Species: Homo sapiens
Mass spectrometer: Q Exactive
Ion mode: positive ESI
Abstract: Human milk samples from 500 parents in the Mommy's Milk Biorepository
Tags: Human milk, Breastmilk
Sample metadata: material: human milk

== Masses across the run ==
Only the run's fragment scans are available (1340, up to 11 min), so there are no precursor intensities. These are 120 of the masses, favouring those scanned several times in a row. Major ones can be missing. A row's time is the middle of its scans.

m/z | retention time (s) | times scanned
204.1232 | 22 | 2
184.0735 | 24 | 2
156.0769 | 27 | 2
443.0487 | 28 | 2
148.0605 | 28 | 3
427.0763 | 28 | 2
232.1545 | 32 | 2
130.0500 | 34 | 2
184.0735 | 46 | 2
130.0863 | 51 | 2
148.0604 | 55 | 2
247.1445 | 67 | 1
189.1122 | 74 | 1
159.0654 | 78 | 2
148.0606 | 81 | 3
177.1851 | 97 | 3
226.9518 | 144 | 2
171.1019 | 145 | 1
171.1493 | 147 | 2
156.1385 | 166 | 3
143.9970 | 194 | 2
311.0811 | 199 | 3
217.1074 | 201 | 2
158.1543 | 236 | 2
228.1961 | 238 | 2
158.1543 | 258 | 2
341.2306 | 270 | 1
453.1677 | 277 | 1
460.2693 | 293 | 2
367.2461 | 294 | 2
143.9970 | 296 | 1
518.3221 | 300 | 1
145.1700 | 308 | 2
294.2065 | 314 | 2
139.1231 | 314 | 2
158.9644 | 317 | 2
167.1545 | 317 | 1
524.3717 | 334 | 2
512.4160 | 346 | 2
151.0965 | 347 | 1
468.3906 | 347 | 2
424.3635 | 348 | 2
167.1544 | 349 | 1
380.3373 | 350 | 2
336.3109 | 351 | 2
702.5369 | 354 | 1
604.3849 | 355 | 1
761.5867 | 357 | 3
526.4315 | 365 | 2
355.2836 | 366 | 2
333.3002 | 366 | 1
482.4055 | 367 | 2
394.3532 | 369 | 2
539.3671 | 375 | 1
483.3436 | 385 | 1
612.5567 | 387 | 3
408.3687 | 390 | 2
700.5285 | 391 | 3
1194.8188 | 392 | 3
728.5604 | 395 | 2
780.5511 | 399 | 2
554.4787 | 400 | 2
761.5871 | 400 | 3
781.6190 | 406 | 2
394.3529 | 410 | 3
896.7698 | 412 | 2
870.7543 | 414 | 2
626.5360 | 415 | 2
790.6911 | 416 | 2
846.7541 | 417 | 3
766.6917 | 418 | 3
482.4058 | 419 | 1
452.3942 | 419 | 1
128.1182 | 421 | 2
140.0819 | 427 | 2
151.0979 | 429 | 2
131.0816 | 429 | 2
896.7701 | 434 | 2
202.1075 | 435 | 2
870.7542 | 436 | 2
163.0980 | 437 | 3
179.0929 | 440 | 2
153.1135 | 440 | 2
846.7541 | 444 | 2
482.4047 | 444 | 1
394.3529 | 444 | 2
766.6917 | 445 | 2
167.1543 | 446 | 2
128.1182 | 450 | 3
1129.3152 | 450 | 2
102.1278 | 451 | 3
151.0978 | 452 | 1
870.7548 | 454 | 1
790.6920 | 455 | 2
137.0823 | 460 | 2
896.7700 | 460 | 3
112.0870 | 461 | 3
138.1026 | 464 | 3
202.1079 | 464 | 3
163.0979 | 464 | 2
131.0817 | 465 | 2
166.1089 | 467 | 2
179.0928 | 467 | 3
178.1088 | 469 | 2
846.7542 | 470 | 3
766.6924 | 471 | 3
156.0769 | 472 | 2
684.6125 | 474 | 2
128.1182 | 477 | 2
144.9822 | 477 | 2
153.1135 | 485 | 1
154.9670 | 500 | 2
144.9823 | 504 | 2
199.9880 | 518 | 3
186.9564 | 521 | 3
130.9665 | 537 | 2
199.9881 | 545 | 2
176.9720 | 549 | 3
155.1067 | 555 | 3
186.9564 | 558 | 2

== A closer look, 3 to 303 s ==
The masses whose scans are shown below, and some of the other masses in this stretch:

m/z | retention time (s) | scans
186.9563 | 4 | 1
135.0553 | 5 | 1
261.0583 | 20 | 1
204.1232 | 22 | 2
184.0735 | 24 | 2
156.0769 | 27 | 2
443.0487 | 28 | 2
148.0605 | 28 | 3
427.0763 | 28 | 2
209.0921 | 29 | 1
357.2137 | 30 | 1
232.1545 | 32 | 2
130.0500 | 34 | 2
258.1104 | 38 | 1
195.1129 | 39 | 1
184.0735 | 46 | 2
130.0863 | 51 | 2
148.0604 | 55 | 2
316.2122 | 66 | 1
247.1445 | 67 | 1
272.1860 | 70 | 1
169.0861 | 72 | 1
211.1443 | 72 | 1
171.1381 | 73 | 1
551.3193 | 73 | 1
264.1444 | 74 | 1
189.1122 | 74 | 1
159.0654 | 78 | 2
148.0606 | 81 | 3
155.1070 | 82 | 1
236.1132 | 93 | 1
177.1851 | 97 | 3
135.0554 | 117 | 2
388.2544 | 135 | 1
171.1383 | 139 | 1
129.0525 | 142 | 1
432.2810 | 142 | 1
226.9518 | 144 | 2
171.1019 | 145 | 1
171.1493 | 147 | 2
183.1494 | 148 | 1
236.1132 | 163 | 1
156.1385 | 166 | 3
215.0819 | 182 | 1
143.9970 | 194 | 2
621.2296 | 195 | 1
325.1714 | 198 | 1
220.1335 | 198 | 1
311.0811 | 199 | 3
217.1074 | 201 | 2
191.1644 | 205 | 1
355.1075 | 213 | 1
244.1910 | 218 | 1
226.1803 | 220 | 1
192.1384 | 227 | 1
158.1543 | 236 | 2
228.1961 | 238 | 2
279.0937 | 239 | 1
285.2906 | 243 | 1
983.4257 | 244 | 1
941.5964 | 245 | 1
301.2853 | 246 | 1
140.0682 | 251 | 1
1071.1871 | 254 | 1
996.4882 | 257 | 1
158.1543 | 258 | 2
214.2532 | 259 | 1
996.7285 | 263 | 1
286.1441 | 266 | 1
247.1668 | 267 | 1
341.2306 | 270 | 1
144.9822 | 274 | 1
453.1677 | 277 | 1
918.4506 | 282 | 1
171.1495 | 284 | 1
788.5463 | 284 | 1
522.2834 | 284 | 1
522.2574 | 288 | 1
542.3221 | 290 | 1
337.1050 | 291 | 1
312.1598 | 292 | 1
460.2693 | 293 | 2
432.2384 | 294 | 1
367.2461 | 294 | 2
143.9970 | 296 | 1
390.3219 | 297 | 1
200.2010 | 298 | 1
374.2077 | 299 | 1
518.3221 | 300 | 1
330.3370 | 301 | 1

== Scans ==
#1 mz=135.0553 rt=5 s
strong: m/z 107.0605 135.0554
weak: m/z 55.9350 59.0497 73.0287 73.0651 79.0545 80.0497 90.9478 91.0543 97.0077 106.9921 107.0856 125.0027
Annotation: The ion is C7H7N2O+. Estimated probability 1.00.
Annotated peaks:
- m/z 79.0545 C6H7+ loss of CN2O
- m/z 80.0497 C5H6N+ loss of C2HNO
- m/z 107.0605 C6H7N2+ loss of CO
- m/z 135.0554 C7H7N2O+ precursor

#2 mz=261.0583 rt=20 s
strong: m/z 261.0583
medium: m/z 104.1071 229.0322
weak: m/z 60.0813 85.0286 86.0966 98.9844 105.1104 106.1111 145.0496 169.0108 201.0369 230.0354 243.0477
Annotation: C8H14NaO8+; most likely C8H14O8 as [M+Na]+. No structure assigned. Estimated probability 0.97.
Annotated peaks:
- m/z 85.0286 C4H5O2+ loss of C4H9NaO6
- m/z 169.0108 C5H6NaO5+ loss of C3H8O3
- m/z 201.0369 C6H10NaO6+ loss of C2H4O2
- m/z 229.0322 C7H10NaO7+ loss of CH4O
- m/z 243.0477 C8H12NaO7+ loss of H2O
- m/z 261.0583 C8H14NaO8+ precursor
Possible structures for C8H14O8 [M+Na]+ (probability):
- mucic acid dimethyl ester, COC(=O)C(O)C(O)C(O)C(O)C(=O)OC, p=0.08
- COC1(C(=O)O)OC(CO)C(O)C(O)C1O, p=0.04
- something else, p=0.88

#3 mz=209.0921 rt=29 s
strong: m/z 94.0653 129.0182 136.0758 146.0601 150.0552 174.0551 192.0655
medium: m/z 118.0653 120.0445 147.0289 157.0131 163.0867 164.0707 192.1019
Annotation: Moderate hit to Kynurenine, OC(=O)C(N)CC(=O)c1ccccc1N; C10H12N2O3 as [M+H]+. The formula is firmer than the structure. Belongs to Organooxygen compounds.
Annotated peaks:
- m/z 94.0653 C6H8N+ loss of C4H5NO3
- m/z 118.0653 C8H8N+ loss of C2H5NO3
- m/z 120.0445 C7H6NO+ loss of C3H7NO2
- m/z 136.0758 C8H10NO+ loss of C2H3NO2
- m/z 146.0601 C9H8NO+ loss of CH5NO2
- m/z 150.0552 C8H8NO2+ loss of C2H5NO
- m/z 163.0867 C9H11N2O+ loss of CH2O2
- m/z 164.0707 C9H10NO2+ loss of CH3NO
- m/z 174.0551 C10H8NO2+ loss of H2O + NH3
- m/z 192.0655 C10H10NO3+ loss of NH3

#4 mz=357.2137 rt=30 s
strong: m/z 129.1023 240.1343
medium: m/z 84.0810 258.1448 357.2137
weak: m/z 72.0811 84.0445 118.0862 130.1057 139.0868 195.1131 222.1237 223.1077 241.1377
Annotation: The ion is C16H29N4O5+. Estimated probability 0.97.
Annotated peaks:
- m/z 72.0811 C4H10N+
- m/z 84.0810 C5H10N+
- m/z 129.1023 C6H13N2O+
- m/z 222.1237 C11H16N3O2+ loss of C5H13NO3
- m/z 240.1343 C11H18N3O3+ loss of C5H11NO2
- m/z 258.1448 C11H20N3O4+ loss of C5H9NO
- m/z 357.2137 C16H29N4O5+ precursor
Possible structures (probability):
- Glu-Lys-Val, CC(C)C(NC(=O)C(CCCCN)NC(=O)C(N)CCC(=O)O)C(=O)O as [M+H-H2O]+, p=0.17
- CC(C)C(NC(=O)C(CCCCN)NC(=O)C1CCC(=O)N1)C(=O)O as [M+H]+ (in silico), p=0.11
- something else, p=0.72

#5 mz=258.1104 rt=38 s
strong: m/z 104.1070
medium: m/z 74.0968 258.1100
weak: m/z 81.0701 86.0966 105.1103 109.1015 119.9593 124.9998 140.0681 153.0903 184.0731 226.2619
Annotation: The ion is C8H21NO6P+. Estimated probability 0.99. Likely class: Glycerophospholipids.
Annotated peaks:
- m/z 74.0968 C4H12N+ loss of C4H9O6P
- m/z 86.0966 C5H12N+ loss of C3H9O6P
- m/z 104.1070 C5H14NO+ loss of C3H7O5P
- m/z 124.9998 C2H6O4P+ loss of C6H15NO2
- m/z 258.1100 C8H21NO6P+ precursor

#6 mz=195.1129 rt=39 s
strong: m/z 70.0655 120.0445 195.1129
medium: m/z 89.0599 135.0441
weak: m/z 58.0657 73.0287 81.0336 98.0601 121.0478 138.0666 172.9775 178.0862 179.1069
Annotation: The ion is C10H15N2O2+. Estimated probability 0.95.
Annotated peaks:
- m/z 58.0657 C3H8N+ loss of C7H7NO2
- m/z 70.0655 C4H8N+ loss of C6H7NO2
- m/z 73.0287 C3H5O2+ loss of C7H10N2
- m/z 81.0336 C5H5O+ loss of C5H10N2O
- m/z 98.0601 C5H8NO+ loss of C5H7NO
- m/z 120.0445 C7H6NO+ loss of C3H9NO
- m/z 135.0441 C8H7O2+ loss of C2H8N2
- m/z 178.0862 C10H12NO2+ loss of NH3
- m/z 195.1129 C10H15N2O2+ precursor

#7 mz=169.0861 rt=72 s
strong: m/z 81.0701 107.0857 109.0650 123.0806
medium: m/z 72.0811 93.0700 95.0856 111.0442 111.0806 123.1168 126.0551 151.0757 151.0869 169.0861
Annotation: The ion is C9H13O3+. Estimated probability 0.99.
Annotated peaks:
- m/z 81.0701 C6H9+ loss of C3H4O3
- m/z 93.0700 C7H9+ loss of C2H4O3
- m/z 95.0856 C7H11+ loss of C2H2O3
- m/z 107.0857 C8H11+ loss of CH2O3
- m/z 109.0650 C7H9O+ loss of C2H4O2
- m/z 111.0442 C6H7O2+ loss of C3H6O
- m/z 111.0806 C7H11O+ loss of C2H2O2
- m/z 123.0806 C8H11O+ loss of CH2O2
- m/z 151.0757 C9H11O2+ loss of H2O
- m/z 169.0861 C9H13O3+ precursor

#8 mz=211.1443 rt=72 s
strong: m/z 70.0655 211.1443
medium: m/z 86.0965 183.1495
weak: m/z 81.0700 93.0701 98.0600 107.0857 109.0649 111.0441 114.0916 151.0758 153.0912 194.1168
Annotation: The ion is C11H19N2O2+. Estimated probability 1.00. Likely class: Carboxylic acids and derivatives.
Annotated peaks:
- m/z 70.0655 C4H8N+ loss of C7H11NO2
- m/z 81.0700 C6H9+ loss of C5H10N2O2
- m/z 86.0965 C5H12N+ loss of C6H7NO2
- m/z 93.0701 C7H9+ loss of C4H10N2O2
- m/z 98.0600 C5H8NO+ loss of C6H11NO
- m/z 107.0857 C8H11+ loss of C3H8N2O2
- m/z 109.0649 C7H9O+ loss of C4H10N2O
- m/z 111.0441 C6H7O2+ loss of C5H12N2
- m/z 114.0916 C6H12NO+ loss of C5H7NO
- m/z 151.0758 C9H11O2+ loss of C2H8N2
- m/z 153.0912 C9H13O2+ loss of C2H6N2
- m/z 183.1495 C10H19N2O+ loss of CO
- m/z 211.1443 C11H19N2O2+ precursor

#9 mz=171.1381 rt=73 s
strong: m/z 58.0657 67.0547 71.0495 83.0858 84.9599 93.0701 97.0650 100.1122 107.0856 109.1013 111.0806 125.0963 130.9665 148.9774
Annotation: C10H19O2+; most likely C10H18O2 as [M+H]+. No structure assigned. Estimated probability 0.96.
Annotated peaks:
- m/z 67.0547 C5H7+ loss of C5H12O2
- m/z 71.0495 C4H7O+ loss of C6H12O
- m/z 83.0858 C6H11+ loss of C4H8O2
- m/z 93.0701 C7H9+
- m/z 97.0650 C6H9O+ loss of C4H10O
- m/z 107.0856 C8H11+
- m/z 109.1013 C8H13+ loss of C2H6O2
- m/z 111.0806 C7H11O+ loss of C3H8O
- m/z 125.0963 C8H13O+ loss of C2H6O

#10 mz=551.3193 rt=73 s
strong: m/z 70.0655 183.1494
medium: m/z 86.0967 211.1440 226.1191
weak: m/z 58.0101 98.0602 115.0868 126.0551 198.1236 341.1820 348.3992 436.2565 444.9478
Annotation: C26H43N6O7+; most likely C26H42N6O7 as [M+H]+. No structure assigned. Estimated probability 0.96.
Annotated peaks:
- m/z 70.0655 C4H8N+
- m/z 86.0967 C5H12N+
- m/z 98.0602 C5H8NO+
- m/z 115.0868 C5H11N2O+
- m/z 126.0551 C6H8NO2+
- m/z 183.1494 C10H19N2O+
- m/z 198.1236 C9H16N3O2+
- m/z 211.1440 C11H19N2O2+
- m/z 226.1191 C10H16N3O3+
- m/z 341.1820 C15H25N4O5+
- m/z 436.2565 C21H34N5O5+ loss of C5H9NO2

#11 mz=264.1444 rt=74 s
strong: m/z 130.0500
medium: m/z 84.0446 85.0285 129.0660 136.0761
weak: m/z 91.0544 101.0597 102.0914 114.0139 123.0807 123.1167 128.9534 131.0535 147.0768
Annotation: C11H22NO6+; most likely C11H21NO6 as [M+H]+. No structure assigned. Estimated probability 0.73.
Annotated peaks:
- m/z 84.0446 C4H6NO+ loss of C7H16O5
- m/z 85.0285 C4H5O2+ loss of C7H17NO4
- m/z 91.0544 C7H7+
- m/z 101.0597 C5H9O2+ loss of C6H13NO4
- m/z 102.0914 C5H12NO+ loss of C6H10O5
- m/z 123.0807 C8H11O+
- m/z 123.1167 C9H15+ loss of C2H7NO6
- m/z 130.0500 C5H8NO3+ loss of C6H14O3
- m/z 136.0761 C8H10NO+

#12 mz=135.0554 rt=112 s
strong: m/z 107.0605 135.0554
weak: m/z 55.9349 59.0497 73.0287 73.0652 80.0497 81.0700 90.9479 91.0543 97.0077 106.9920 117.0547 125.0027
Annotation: The ion is C7H7N2O+. Estimated probability 1.00.
Annotated peaks:
- m/z 80.0497 C5H6N+ loss of C2HNO
- m/z 107.0605 C6H7N2+ loss of CO
- m/z 135.0554 C7H7N2O+ precursor

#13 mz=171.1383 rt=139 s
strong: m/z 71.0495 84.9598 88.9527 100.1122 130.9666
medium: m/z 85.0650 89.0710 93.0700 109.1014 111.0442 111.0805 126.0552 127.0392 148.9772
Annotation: C10H19O2+; most likely C10H18O2 as [M+H]+. No structure assigned. Much of the strong signal is not assigned to this ion.

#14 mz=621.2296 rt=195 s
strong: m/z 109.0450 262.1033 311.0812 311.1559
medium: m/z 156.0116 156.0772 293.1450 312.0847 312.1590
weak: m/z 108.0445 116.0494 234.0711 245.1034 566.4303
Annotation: By mass alone: 156.0772 C6H10N3O2+, 116.0494 C8H6N+, 108.0445 C6H6NO+.

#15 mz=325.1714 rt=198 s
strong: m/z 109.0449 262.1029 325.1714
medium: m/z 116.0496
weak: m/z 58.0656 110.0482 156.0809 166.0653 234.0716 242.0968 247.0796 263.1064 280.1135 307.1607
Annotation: Neutral formula C20H21FN2O ([M+H]+); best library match Citalopram, SMILES CN(C)CCCC1(c2ccc(F)cc2)OCc2cc(C#N)ccc21. Belongs to Benzenoids / Benzene and substituted derivatives.
Annotated peaks:
- m/z 58.0656 C3H8N+ dimethyliminium
- m/z 109.0449 C7H6F+ fluorobenzyl
- m/z 116.0496 C8H6N+
- m/z 156.0809 C11H10N+ loss of C9H12FNO
- m/z 166.0653 C12H8N+ loss of C8H14FNO
- m/z 262.1029 C18H13FN+
- m/z 280.1135 C18H15FNO+ loss of C2H7N
- m/z 307.1607 C20H20FN2+ loss of H2O
- m/z 325.1714 C20H22FN2O+ precursor

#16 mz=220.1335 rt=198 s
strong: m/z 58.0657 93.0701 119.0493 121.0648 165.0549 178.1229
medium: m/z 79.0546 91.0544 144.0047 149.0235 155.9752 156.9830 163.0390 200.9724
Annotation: The ion is C13H18NO2+. Estimated probability 0.95.
Annotated peaks:
- m/z 58.0657 C3H8N+ loss of C10H10O2
- m/z 79.0546 C6H7+ loss of C7H11NO2
- m/z 91.0544 C7H7+ loss of C6H11NO2
- m/z 93.0701 C7H9+ loss of C6H9NO2
- m/z 119.0493 C8H7O+ loss of C5H11NO
- m/z 121.0648 C8H9O+ loss of C5H9NO
- m/z 178.1229 C11H16NO+ loss of C2H2O

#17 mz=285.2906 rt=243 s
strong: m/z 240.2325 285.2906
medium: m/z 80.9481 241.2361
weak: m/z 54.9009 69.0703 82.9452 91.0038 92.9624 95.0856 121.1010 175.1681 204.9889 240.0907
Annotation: Likely N-[3-(Dimethylamino)propyl]dodecanamide, CCCCCCCCCCCC(=O)NCCCN(C)C or a close isomer (C17H36N2O, [M+H]+). This scan alone may not settle the call. Estimated probability 0.84.
Annotated peaks:
- m/z 95.0856 C7H11+
- m/z 121.1010 C9H13+
- m/z 240.2325 C15H30NO+ loss of C2H7N
- m/z 285.2906 C17H37N2O+ precursor

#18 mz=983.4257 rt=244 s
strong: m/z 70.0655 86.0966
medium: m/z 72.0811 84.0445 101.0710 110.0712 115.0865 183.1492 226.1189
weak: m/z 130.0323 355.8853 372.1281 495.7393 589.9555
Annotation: By mass alone: 115.0865 C5H11N2O+, 110.0712 C5H8N3+, 101.0710 C4H9N2O+, 86.0966 C5H12N+, 84.0445 C4H6NO+, 72.0811 C4H10N+, 70.0655 C4H8N+. Often a marker: 86.0966 (leucine or isoleucine immonium), 84.0445 (glutamate or glutamine fragment), 70.0655 (proline immonium); isomers are possible.

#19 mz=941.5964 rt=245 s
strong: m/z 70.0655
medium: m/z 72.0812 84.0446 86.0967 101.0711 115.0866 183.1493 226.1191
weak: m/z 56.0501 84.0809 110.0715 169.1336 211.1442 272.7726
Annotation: By mass alone: 169.1336 C9H17N2O+, 115.0866 C5H11N2O+, 110.0715 C5H8N3+, 101.0711 C4H9N2O+, 86.0967 C5H12N+, 84.0446 C4H6NO+, 72.0812 C4H10N+, 70.0655 C4H8N+. Often a marker: 86.0967 (leucine or isoleucine immonium), 84.0446 (glutamate or glutamine fragment), 70.0655 (proline immonium); isomers are possible.

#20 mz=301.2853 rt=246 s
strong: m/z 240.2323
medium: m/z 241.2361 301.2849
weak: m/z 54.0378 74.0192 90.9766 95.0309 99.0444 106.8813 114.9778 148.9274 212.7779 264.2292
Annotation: The ion is C17H37N2O2+. This scan alone may not settle the call. Estimated probability 0.98.
Annotated peaks:
- m/z 99.0444 C5H7O2+
- m/z 240.2323 C15H30NO+ loss of C2H7NO
- m/z 301.2849 C17H37N2O2+ precursor
Possible structures for C17H36N2O2 [M+H]+ (probability):
- lauramidopropyl dimethylamine oxide, CCCCCCCCCCCC(=O)NCCC[N+](C)(C)[O-], p=0.22
- something else, p=0.78

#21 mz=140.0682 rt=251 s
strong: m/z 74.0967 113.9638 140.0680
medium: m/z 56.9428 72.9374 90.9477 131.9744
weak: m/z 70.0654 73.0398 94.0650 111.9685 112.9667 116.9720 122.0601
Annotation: By mass alone: 73.0398 C2H5N2O+, 70.0654 C4H8N+.

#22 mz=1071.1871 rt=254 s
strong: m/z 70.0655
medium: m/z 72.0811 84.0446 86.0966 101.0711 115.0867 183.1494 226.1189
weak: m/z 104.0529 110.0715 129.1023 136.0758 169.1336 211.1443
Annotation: By mass alone: 129.1023 C6H13N2O+, 115.0867 C5H11N2O+, 110.0715 C5H8N3+, 101.0711 C4H9N2O+, 86.0966 C5H12N+, 84.0446 C4H6NO+, 72.0811 C4H10N+, 70.0655 C4H8N+. Often a marker: 86.0966 (leucine or isoleucine immonium), 84.0446 (glutamate or glutamine fragment), 70.0655 (proline immonium); isomers are possible.

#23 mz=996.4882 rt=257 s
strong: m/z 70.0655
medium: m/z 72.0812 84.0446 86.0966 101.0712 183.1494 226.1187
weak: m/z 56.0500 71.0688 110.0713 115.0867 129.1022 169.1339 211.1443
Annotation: By mass alone: 169.1339 C9H17N2O+, 115.0867 C5H11N2O+, 110.0713 C5H8N3+, 101.0712 C4H9N2O+, 86.0966 C5H12N+, 84.0446 C4H6NO+, 72.0812 C4H10N+, 70.0655 C4H8N+. Often a marker: 86.0966 (leucine or isoleucine immonium), 84.0446 (glutamate or glutamine fragment), 70.0655 (proline immonium); isomers are possible.

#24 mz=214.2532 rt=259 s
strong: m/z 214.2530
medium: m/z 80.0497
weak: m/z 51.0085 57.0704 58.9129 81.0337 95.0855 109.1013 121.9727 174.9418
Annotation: The ion is C14H32N+.

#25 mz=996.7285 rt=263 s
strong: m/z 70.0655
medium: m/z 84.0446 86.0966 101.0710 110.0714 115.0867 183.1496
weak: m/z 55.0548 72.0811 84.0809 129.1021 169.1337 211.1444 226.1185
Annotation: By mass alone: 169.1337 C9H17N2O+, 115.0867 C5H11N2O+, 110.0714 C5H8N3+, 101.0710 C4H9N2O+, 86.0966 C5H12N+, 84.0809 C5H10N+, 84.0446 C4H6NO+, 72.0811 C4H10N+, 70.0655 C4H8N+. Often a marker: 86.0966 (leucine or isoleucine immonium), 84.0446 (glutamate or glutamine fragment), 70.0655 (proline immonium); isomers are possible.

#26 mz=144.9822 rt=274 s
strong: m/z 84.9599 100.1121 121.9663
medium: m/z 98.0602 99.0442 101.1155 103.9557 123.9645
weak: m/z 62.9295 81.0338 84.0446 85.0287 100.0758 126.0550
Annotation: Reads as inorganic or metal-containing ion. This scan alone may not settle the call. Estimated probability 0.78.

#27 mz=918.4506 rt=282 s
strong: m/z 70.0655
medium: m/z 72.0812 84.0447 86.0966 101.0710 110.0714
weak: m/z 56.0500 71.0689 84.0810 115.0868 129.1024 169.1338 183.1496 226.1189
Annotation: By mass alone: 169.1338 C9H17N2O+, 115.0868 C5H11N2O+, 110.0714 C5H8N3+, 101.0710 C4H9N2O+, 86.0966 C5H12N+, 84.0447 C4H6NO+, 72.0812 C4H10N+, 70.0655 C4H8N+. Often a marker: 86.0966 (leucine or isoleucine immonium), 84.0447 (glutamate or glutamine fragment), 70.0655 (proline immonium); isomers are possible.

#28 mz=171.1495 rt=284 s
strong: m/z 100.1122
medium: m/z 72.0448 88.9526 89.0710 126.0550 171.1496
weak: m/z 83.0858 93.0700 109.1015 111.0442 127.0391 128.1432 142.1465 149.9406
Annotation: C9H19N2O+; most likely C9H18N2O as [M+H]+. No structure assigned. Estimated probability 0.89.
Annotated peaks:
- m/z 72.0448 C3H6NO+ loss of C6H13N
- m/z 83.0858 C6H11+ loss of C3H8N2O
- m/z 89.0710 C3H9N2O+ loss of C6H10
- m/z 93.0700 C7H9+
- m/z 100.1122 C6H14N+ loss of C3H5NO
- m/z 109.1015 C8H13+ loss of CH6N2O
- m/z 128.1432 C8H18N+ loss of HNCO
- m/z 171.1496 C9H19N2O+ precursor

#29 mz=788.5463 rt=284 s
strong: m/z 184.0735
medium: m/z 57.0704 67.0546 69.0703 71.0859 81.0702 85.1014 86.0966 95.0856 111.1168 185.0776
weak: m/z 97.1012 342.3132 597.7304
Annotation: C42H79NO10P+; most likely C42H78NO10P as [M+H]+. No structure assigned. Estimated probability 0.91. Likely class: Glycerophospholipids.
Annotated peaks:
- m/z 57.0704 C4H9+
- m/z 67.0546 C5H7+
- m/z 69.0703 C5H9+
- m/z 71.0859 C5H11+
- m/z 81.0702 C6H9+
- m/z 85.1014 C6H13+
- m/z 86.0966 C5H12N+
- m/z 95.0856 C7H11+
- m/z 97.1012 C7H13+
- m/z 111.1168 C8H15+
- m/z 184.0735 C5H15NO4P+

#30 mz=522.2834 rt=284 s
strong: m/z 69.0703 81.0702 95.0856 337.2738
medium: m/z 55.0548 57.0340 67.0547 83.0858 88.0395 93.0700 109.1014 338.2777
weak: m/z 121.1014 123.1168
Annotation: Probably LPS 18:2, C24H44NO9P, as [M+H]+. Estimated probability 0.84.
Annotated peaks:
- m/z 55.0548 C4H7+
- m/z 57.0340 C3H5O+
- m/z 67.0547 C5H7+
- m/z 69.0703 C5H9+
- m/z 81.0702 C6H9+
- m/z 83.0858 C6H11+
- m/z 88.0395 C3H6NO2+
- m/z 93.0700 C7H9+
- m/z 95.0856 C7H11+
- m/z 109.1014 C8H13+
- m/z 121.1014 C9H13+
- m/z 123.1168 C9H15+
- m/z 337.2738 C21H37O3+ loss of C3H8NO6P

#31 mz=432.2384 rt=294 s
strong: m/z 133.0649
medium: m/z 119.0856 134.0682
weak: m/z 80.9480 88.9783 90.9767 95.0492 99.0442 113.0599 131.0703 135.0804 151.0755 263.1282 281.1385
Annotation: C24H34NO6+; most likely C24H30O6 as [M+NH4]+. No structure assigned. Estimated probability 0.96. Likely class: Benzene and substituted derivatives.
Annotated peaks:
- m/z 113.0599 C6H9O2+
- m/z 119.0856 C9H11+
- m/z 133.0649 C9H9O+
- m/z 135.0804 C9H11O+
- m/z 263.1282 C15H19O4+ loss of C9H15NO2
- m/z 281.1385 C15H21O5+ loss of C9H13NO
Possible structures for C24H30O6 [M+NH4]+ (probability):
- Dimethyldibenzylidene sorbitol, Cc1ccc(C2OC3COC(c4ccc(C)c(C)c4)OC3C(C(O)CO)O2)cc1C, p=0.22
- Cc1ccc(C2OCC(C(O)C(O)C3COC(c4ccc(C)c(C)c4)O3)O2)cc1C, p=0.07
- CCc1ccc(C2OC3COC(c4ccc(CC)cc4)OC3C(C(O)CO)O2)cc1, p=0.06
- Cc1cc(C)cc(C2OC3COC(c4cc(C)cc(C)c4)OC3C(C(O)CO)O2)c1, p=0.05
- something else, p=0.60

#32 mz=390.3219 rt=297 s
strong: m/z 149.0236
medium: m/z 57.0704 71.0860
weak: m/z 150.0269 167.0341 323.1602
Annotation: C21H44NO5+; most likely C21H40O5 as [M+NH4]+. No structure assigned.

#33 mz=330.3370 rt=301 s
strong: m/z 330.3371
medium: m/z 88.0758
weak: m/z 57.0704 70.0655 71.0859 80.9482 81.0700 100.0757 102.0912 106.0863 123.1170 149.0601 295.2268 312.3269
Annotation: The ion is C20H44NO2+. Estimated probability 1.00.
Annotated peaks:
- m/z 57.0704 C4H9+
- m/z 71.0859 C5H11+
- m/z 81.0700 C6H9+
- m/z 123.1170 C9H15+
- m/z 312.3269 C20H42NO+ loss of H2O
- m/z 330.3371 C20H44NO2+ precursor

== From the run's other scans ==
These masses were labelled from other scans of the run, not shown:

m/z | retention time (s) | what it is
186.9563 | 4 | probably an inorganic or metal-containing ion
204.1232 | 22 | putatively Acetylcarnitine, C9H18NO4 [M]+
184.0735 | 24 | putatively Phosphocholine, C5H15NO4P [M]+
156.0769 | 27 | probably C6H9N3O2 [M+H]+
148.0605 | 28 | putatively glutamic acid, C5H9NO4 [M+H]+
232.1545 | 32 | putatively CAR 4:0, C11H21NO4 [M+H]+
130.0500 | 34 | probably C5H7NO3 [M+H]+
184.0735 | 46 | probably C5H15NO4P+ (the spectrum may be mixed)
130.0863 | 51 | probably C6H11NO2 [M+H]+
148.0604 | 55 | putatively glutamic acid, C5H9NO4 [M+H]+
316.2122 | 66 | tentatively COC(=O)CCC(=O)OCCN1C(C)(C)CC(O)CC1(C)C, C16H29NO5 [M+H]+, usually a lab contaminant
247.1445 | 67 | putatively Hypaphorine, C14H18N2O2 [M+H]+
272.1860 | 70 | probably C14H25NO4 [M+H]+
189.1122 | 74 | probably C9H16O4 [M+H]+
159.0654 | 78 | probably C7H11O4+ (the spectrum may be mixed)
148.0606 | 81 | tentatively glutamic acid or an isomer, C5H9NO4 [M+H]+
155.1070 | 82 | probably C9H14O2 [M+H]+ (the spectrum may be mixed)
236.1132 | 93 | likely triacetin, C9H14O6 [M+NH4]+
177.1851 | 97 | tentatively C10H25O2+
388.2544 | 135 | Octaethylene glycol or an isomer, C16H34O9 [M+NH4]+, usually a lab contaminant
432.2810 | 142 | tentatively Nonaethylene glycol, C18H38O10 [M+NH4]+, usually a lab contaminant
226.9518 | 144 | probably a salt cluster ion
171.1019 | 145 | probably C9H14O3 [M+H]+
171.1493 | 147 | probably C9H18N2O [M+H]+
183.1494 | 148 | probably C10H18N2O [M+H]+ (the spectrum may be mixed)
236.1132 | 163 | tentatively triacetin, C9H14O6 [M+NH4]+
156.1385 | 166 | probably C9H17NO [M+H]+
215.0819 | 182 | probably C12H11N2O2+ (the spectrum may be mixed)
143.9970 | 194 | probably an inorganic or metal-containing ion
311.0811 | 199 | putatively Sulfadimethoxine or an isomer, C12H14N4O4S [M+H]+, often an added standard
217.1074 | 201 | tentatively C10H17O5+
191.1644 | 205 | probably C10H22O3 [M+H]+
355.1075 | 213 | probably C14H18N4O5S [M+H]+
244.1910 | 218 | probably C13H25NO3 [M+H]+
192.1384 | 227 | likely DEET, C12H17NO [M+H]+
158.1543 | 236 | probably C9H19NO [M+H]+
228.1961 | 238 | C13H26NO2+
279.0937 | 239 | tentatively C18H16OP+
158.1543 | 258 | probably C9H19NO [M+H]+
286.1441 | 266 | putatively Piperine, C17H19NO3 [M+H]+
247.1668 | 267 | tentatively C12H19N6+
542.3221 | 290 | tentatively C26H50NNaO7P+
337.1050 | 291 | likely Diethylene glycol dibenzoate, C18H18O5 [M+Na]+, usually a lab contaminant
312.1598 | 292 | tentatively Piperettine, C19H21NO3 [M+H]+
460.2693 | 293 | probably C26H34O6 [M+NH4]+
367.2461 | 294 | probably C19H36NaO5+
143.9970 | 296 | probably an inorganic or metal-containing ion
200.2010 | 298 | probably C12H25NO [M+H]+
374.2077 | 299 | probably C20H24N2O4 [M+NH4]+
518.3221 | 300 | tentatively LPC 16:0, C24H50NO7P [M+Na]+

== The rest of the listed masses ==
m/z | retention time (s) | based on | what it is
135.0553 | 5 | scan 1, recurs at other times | C7H7N2O+ (perhaps background, or a peak's tail)
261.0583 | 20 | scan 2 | probably C8H14O8 [M+Na]+
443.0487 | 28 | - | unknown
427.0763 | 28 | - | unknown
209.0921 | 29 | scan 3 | tentatively Kynurenine or an isomer, C10H12N2O3 [M+H]+
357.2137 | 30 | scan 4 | C16H29N4O5+
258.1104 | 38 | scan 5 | C8H21NO6P+
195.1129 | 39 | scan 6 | C10H15N2O2+
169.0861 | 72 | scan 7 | C9H13O3+
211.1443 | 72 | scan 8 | C11H19N2O2+
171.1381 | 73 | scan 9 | probably C10H18O2 [M+H]+
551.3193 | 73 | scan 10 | probably C26H42N6O7 [M+H]+
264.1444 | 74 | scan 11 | probably C11H21NO6 [M+H]+
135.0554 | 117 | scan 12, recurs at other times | C7H7N2O+ (perhaps background, or a peak's tail)
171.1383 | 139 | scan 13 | probably C10H18O2 [M+H]+ (the spectrum may be mixed)
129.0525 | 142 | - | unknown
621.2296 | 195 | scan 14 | unknown
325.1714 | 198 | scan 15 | putatively Citalopram, C20H21FN2O [M+H]+
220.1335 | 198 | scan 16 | C13H18NO2+
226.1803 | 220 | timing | probably [M+H-H2O]+ of the molecule that gives 244.1910 (C13H25NO3)
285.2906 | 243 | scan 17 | likely N-[3-(Dimethylamino)propyl]dodecanamide or an isomer, C17H36N2O [M+H]+, usually a lab contaminant
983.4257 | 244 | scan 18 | unknown
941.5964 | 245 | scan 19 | unknown
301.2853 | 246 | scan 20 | probably C17H37N2O2+
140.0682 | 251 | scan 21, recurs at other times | unknown (perhaps background, or a peak's tail)
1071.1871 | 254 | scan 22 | unknown
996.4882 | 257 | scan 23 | unknown
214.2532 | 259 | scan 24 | probably C14H32N+
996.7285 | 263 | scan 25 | unknown
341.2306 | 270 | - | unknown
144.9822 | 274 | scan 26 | probably an inorganic or metal-containing ion
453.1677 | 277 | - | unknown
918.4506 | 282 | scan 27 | unknown
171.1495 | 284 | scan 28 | probably C9H18N2O [M+H]+
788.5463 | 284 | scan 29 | probably C42H78NO10P [M+H]+
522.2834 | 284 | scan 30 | likely LPS 18:2, C24H44NO9P [M+H]+
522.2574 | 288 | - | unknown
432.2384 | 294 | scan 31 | probably C24H30O6 [M+NH4]+
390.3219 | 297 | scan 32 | probably C21H40O5 [M+NH4]+
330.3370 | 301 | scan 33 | C20H44NO2+

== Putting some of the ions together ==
- At 218 s, 2 masses probably come from one molecule, C13H25NO3: 244.1910 [M+H]+ and 226.1803 [M+H-H2O]+.